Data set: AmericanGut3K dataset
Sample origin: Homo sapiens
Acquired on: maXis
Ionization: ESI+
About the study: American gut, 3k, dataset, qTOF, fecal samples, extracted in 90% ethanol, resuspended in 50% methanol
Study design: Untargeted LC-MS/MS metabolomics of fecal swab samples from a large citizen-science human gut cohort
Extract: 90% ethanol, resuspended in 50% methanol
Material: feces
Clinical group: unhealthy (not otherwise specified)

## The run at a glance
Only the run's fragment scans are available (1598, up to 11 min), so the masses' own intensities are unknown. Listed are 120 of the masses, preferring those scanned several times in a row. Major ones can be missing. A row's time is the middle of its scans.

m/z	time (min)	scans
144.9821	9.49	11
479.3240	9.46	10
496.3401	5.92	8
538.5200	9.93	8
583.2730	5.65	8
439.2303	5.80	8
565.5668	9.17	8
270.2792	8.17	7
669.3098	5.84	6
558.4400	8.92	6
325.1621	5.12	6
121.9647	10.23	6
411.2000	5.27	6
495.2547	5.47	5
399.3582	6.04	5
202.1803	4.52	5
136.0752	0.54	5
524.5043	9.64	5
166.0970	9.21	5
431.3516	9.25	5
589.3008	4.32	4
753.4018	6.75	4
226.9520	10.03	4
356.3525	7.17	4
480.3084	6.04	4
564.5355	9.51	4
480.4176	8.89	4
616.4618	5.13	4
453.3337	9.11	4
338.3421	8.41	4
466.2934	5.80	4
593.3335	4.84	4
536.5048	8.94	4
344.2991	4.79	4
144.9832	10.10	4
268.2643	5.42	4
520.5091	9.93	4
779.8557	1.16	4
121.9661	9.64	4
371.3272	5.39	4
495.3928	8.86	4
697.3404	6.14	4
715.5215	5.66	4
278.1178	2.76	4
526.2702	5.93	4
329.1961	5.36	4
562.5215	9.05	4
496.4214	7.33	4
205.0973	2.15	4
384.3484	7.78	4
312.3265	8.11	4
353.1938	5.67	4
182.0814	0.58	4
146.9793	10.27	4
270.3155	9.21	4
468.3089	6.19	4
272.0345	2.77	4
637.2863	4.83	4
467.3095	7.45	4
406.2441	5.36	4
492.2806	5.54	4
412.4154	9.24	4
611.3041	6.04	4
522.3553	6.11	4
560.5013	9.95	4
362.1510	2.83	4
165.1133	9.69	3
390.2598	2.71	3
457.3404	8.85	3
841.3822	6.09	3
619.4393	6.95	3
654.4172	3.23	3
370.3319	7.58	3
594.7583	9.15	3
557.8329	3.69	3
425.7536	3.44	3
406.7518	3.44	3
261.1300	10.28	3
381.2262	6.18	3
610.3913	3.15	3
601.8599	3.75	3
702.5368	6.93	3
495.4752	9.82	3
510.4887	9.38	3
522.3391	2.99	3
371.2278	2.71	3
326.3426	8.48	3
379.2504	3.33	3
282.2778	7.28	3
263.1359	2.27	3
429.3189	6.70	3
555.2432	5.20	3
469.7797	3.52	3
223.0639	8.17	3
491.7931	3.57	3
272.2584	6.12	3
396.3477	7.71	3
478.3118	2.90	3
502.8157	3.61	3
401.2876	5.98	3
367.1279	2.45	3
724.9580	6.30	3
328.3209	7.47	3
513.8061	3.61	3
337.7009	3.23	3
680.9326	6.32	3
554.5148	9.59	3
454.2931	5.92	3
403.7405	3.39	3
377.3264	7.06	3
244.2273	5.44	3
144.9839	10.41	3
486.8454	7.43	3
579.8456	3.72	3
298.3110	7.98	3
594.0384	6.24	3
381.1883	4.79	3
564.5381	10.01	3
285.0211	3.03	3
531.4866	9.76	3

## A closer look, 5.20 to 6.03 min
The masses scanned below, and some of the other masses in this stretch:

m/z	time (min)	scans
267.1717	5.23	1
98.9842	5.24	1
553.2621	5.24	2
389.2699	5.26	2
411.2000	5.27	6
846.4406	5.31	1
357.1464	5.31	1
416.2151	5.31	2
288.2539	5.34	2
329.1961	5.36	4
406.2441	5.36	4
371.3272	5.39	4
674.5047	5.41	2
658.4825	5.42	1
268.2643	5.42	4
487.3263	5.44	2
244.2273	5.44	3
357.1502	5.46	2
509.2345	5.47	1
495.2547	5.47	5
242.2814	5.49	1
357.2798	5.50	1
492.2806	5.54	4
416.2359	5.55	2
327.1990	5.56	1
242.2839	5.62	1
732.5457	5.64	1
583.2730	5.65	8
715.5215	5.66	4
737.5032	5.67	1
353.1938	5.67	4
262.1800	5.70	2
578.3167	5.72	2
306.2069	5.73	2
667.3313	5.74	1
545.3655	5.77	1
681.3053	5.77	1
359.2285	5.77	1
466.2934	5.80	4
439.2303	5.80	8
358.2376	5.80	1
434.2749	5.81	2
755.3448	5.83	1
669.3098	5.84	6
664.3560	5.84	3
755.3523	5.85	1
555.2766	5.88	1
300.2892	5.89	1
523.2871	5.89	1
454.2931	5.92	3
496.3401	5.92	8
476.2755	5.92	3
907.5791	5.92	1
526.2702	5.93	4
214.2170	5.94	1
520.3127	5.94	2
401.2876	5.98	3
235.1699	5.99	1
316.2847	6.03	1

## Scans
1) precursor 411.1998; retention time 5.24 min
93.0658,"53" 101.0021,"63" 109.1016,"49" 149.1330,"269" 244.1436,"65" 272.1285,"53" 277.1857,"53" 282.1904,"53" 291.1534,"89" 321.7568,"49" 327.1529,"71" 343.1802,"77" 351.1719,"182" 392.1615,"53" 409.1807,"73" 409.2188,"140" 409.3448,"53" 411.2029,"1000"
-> Fragments with one fitting formula: 149.1330 C11H17+, 109.1016 C8H13+.

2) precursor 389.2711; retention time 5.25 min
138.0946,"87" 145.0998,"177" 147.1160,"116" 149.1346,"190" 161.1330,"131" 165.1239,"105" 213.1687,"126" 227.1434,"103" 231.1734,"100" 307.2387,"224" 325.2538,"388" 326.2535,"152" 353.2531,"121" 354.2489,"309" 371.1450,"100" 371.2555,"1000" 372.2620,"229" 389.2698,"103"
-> Losses from the precursor: CH2O2 + H2O to 325.2538. Best ion formula, uncertain: C24H37O4+. A better scan would help confirm this. (p = 0.87).
Possible structures for C24H36O4 [M+H]+ (probability):
- 3,12-Diketocholanic acid, CC(CCC(=O)O)C1CCC2C3CCC4CC(=O)CCC4(C)C3CC(=O)C12C: 0.26
- 7alpha-hydroxy-3-oxochol-4-en-24-oate, CC(CCC(=O)O)C1CCC2C3C(O)CC4=CC(=O)CCC4(C)C3CCC12C: 0.03
- something else: 0.71

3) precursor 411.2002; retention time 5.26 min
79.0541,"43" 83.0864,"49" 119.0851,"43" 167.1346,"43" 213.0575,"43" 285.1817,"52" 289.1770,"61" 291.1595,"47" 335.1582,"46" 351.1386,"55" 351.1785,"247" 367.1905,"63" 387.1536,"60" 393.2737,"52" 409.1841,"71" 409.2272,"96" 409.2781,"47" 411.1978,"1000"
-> Losses from the precursor: C2H4O2 to 351.1785. Best ion formula, uncertain: C19H32NaO8+. A better scan would help confirm this.

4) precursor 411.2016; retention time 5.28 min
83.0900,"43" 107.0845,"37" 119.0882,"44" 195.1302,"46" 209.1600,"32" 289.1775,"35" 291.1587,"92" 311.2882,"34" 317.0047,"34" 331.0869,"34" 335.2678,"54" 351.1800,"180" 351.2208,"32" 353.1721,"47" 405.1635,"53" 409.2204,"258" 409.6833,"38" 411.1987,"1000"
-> Losses from the precursor: C2H4O2 to 351.1800. Fragments with one fitting formula: 107.0845 C8H11+.

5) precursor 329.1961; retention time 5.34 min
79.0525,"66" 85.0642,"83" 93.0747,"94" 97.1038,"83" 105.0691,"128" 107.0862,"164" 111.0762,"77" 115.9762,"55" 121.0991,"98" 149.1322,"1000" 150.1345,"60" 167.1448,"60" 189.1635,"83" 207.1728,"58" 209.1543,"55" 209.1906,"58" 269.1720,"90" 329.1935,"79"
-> Losses from the precursor: C6H12O6 to 149.1322. Ion C17H29O6+, likely [M+H]+ of C17H28O6; structure open. A better scan would help confirm this. (p = 0.75)

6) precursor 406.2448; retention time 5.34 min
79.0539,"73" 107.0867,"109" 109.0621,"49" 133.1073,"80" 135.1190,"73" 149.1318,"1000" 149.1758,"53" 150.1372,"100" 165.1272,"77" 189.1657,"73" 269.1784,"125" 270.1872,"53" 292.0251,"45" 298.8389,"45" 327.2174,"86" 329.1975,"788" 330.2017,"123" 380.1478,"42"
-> Best ion formula, uncertain: C19H36NO8+. A better scan would help confirm this. (p = 0.79)

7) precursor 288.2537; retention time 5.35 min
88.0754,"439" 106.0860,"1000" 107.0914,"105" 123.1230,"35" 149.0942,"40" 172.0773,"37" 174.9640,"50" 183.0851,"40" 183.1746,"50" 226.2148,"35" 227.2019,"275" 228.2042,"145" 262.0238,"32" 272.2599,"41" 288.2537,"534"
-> [M+H]+ of C16H33NO3; a weak lead is Lauryl diethanolamide, CCCCCCCCCCCC(=O)N(CCO)CCO or something close to it. A better scan would help confirm this. (p = 0.54)

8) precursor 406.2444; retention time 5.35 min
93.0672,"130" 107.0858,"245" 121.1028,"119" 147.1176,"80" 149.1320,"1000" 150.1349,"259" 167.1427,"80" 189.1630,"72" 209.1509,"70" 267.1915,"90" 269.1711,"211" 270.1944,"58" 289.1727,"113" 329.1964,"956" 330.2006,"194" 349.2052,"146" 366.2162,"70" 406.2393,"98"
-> Best ion formula, uncertain: C19H36NO8+. A better scan would help confirm this. (p = 0.86)

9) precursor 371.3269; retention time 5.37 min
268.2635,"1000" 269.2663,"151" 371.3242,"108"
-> Best ion formula, uncertain: C21H43N2O3+. (p = 0.77)

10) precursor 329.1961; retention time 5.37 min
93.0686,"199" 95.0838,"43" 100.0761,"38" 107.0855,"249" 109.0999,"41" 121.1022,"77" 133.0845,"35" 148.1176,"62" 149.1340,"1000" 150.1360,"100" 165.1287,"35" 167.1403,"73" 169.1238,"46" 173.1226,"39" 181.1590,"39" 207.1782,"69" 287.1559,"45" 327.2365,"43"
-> Losses from the precursor: C6H12O6 to 149.1340. Composition C17H29O6+; not identified further. A better scan would help confirm this.

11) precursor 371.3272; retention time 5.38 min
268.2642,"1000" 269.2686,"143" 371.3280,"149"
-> Best ion formula, uncertain: C21H43N2O3+. (p = 0.77)

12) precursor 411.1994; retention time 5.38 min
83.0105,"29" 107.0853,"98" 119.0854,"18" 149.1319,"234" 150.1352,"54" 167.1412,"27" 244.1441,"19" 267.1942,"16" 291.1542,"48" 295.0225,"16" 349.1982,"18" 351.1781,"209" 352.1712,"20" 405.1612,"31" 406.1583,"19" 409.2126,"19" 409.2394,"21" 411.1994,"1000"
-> Assigned ions: 149.1319 C11H17+, 107.0853 C8H11+. Ion C19H32NaO8+, likely [M+Na]+ of C19H32O8; structure open. (p = 0.93)

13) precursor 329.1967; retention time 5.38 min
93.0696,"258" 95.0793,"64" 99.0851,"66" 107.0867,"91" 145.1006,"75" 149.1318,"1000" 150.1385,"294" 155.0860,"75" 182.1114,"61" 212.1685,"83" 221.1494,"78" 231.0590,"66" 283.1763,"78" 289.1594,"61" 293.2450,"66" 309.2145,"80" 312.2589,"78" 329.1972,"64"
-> Losses from the precursor: C6H12O6 to 149.1318. Ion C17H29O6+, likely [M+H]+ of C17H28O6; structure open. A better scan would help confirm this. (p = 0.84)

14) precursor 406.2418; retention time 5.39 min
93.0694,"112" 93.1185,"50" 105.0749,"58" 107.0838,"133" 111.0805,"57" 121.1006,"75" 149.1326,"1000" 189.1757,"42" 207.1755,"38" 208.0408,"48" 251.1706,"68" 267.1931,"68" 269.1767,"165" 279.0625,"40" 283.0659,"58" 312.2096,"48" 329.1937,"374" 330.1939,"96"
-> Peaks explained: 329.1937 C17H29O6+, 149.1326 C11H17+, 121.1006 C9H13+, 93.0694 C7H9+. Ion C19H36NO8+, likely [M+NH4]+ of C19H32O8; structure open. (p = 0.94)

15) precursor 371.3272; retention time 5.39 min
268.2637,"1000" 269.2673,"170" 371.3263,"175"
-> Best ion formula, uncertain: C21H43N2O3+. (p = 0.77)

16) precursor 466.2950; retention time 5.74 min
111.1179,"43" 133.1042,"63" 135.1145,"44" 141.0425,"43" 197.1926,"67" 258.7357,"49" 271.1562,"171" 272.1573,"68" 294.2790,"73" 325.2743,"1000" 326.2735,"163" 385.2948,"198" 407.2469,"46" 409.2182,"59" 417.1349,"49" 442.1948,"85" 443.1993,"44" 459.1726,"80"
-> LPE 17:1, C22H44NO7P, [M+H]+; lysophosphatidylethanolamine by its class-specific fragments.

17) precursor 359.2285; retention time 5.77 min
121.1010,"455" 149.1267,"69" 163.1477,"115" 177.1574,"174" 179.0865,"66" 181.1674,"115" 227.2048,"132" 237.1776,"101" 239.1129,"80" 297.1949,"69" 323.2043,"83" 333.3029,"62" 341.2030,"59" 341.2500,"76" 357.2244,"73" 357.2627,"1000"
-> Fragments with one fitting formula: 163.1477 C12H19+, 121.1010 C9H13+.

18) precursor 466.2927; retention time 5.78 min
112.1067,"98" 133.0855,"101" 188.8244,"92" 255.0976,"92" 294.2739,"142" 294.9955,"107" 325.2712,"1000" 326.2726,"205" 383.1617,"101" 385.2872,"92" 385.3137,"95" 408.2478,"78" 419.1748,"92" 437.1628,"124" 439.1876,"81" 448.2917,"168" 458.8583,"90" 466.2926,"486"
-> Fragments: 408.2478 C19H39NO6P+, 325.2712 C20H37O3+, 255.0976 C9H20O6P+. lysophosphatidylethanolamine; LPE 17:1; C22H44NO7P; [M+H]+.

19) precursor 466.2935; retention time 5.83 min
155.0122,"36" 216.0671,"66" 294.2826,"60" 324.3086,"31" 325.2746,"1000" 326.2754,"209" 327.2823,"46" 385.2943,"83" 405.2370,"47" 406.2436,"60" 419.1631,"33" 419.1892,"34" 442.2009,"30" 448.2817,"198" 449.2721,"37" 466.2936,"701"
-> Lipid: LPE 17:1 (C22H44NO7P, [M+H]+).

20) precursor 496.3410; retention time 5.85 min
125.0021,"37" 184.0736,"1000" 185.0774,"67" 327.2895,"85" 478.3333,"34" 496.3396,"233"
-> [M+H]+ of C24H50NO7P. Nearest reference: LPC 16:0; the fit is partial.

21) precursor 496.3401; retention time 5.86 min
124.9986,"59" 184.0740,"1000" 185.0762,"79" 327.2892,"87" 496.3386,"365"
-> Fragment formulas: 327.2892 C20H39O3+, 184.0740 C5H15NO4P+, 124.9986 C2H6O4P+. Composition C24H51NO7P+; not identified further. (p = 0.99)

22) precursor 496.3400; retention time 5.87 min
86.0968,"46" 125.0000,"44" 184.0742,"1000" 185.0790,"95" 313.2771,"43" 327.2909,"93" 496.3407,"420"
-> Assigned product ions: 125.0000 C2H6O4P+, 86.0968 C5H12N+. Composition C24H51NO7P+; not identified further. (p = 0.99) Likely class: Glycerophospholipids.

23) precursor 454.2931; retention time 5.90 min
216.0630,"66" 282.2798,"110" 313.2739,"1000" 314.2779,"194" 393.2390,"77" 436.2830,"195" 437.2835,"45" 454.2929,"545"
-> Fragments: 436.2830 C21H43NO6P+, 393.2390 C19H38O6P+, 313.2739 C19H37O3+, 282.2798 C18H36NO+, 216.0630 C5H15NO6P+. LPE 16:0, C21H44NO7P, [M+H]+; lysophosphatidylethanolamine by its class-specific fragments.

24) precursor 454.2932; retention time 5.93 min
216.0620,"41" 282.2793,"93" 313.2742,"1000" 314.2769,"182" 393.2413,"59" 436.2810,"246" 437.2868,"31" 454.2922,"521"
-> Fragments: 436.2810 C21H43NO6P+, 393.2413 C19H38O6P+, 313.2742 C19H37O3+, 282.2793 C18H36NO+, 216.0620 C5H15NO6P+. LPE 16:0, C21H44NO7P, [M+H]+; lysophosphatidylethanolamine by its class-specific fragments.

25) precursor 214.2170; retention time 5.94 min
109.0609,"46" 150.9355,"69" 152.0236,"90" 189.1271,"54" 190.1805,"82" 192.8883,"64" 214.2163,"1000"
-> Best ion formula, uncertain: C13H28NO+. A better scan would help confirm this.

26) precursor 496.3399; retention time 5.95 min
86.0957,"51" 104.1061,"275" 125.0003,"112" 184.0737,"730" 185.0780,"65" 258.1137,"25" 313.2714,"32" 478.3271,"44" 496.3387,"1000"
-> Level 3: LPC 16:0 | C24H50NO7P | [M+H]+.

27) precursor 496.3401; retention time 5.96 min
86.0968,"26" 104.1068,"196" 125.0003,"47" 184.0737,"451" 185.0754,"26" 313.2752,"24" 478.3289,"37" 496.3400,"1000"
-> Assigned ions: 184.0737 C5H15NO4P+, 104.1068 C5H14NO+. lysophosphatidylcholine; LPC 16:0; C24H50NO7P; [M+H]+. The spectrum gives chain length, not branching or attachment site.

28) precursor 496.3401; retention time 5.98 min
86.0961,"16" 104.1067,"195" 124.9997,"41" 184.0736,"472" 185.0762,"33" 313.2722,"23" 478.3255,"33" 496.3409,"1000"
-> Fragments: 184.0736 C5H15NO4P+, 124.9997 C2H6O4P+, 104.1067 C5H14NO+. [M+H]+ of LPC 16:0, C24H50NO7P (rule-based lipid annotation). Branching and the place of the chain on the backbone are not determined.

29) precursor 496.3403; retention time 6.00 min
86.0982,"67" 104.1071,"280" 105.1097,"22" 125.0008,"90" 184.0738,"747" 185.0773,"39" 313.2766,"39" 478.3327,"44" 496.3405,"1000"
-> Assigned ions: 184.0738 C5H15NO4P+, 104.1071 C5H14NO+. [M+H]+ of LPC 16:0, C24H50NO7P (rule-based lipid annotation).

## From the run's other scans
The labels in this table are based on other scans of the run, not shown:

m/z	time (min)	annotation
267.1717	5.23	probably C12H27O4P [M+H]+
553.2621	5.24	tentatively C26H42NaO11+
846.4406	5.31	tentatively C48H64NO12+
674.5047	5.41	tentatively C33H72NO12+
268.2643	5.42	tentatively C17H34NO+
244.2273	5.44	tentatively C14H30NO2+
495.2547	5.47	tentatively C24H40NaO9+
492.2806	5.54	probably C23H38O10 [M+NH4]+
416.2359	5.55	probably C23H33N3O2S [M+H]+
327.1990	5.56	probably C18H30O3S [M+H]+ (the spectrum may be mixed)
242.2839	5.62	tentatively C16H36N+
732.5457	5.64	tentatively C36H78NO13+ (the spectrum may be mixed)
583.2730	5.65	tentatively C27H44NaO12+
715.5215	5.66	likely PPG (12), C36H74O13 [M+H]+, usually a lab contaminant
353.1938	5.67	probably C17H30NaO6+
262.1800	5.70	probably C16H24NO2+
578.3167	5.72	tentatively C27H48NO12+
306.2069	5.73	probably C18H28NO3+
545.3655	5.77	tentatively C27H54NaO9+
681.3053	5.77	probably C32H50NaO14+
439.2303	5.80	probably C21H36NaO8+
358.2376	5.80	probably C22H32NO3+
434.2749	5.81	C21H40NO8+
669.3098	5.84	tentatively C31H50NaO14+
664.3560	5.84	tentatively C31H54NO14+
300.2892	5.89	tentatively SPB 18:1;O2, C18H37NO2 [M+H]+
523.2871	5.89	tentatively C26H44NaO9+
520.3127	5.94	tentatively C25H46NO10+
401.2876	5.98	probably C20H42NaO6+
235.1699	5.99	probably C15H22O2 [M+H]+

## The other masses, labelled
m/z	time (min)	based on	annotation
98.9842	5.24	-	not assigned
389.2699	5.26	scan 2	tentatively C24H37O4+
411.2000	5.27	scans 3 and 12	probably C19H32O8 [M+Na]+
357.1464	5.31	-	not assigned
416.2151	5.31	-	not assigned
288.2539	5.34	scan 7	tentatively Lauryl diethanolamide or an isomer, C16H33NO3 [M+H]+, usually a lab contaminant
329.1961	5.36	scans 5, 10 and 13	probably C17H28O6 [M+H]+
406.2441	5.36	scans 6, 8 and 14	probably C19H32O8 [M+NH4]+
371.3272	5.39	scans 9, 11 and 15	tentatively C21H43N2O3+
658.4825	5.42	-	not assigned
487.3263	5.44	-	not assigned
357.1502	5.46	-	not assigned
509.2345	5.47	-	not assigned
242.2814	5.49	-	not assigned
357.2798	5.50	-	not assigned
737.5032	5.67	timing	probably [M+Na]+ of the molecule that gives 715.5215 (likely PPG (12)), usually a lab contaminant
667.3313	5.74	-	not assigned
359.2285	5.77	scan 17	not assigned
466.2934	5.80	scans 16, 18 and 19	LPE 17:1, C22H44NO7P [M+H]+
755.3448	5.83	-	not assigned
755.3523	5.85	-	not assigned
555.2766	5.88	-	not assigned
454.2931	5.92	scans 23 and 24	LPE 16:0, C21H44NO7P [M+H]+
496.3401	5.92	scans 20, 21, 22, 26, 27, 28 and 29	LPC 16:0, C24H50NO7P [M+H]+
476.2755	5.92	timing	probably [M+Na]+ of the molecule that gives 454.2931 (LPE 16:0)
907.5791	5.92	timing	probably [2M+H]+ of the molecule that gives 454.2931 (LPE 16:0)
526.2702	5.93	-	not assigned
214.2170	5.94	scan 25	tentatively C13H28NO+
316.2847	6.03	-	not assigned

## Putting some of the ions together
- At 5.66 min, 2 masses probably come from one molecule, likely PPG (12) (C36H74O13), usually a lab contaminant: 715.5215 [M+H]+ and 737.5032 [M+Na]+.
- At 5.92 min, 3 masses probably come from one molecule, LPE 16:0 (C21H44NO7P): 454.2931 [M+H]+, 476.2755 [M+Na]+ and 907.5791 [2M+H]+.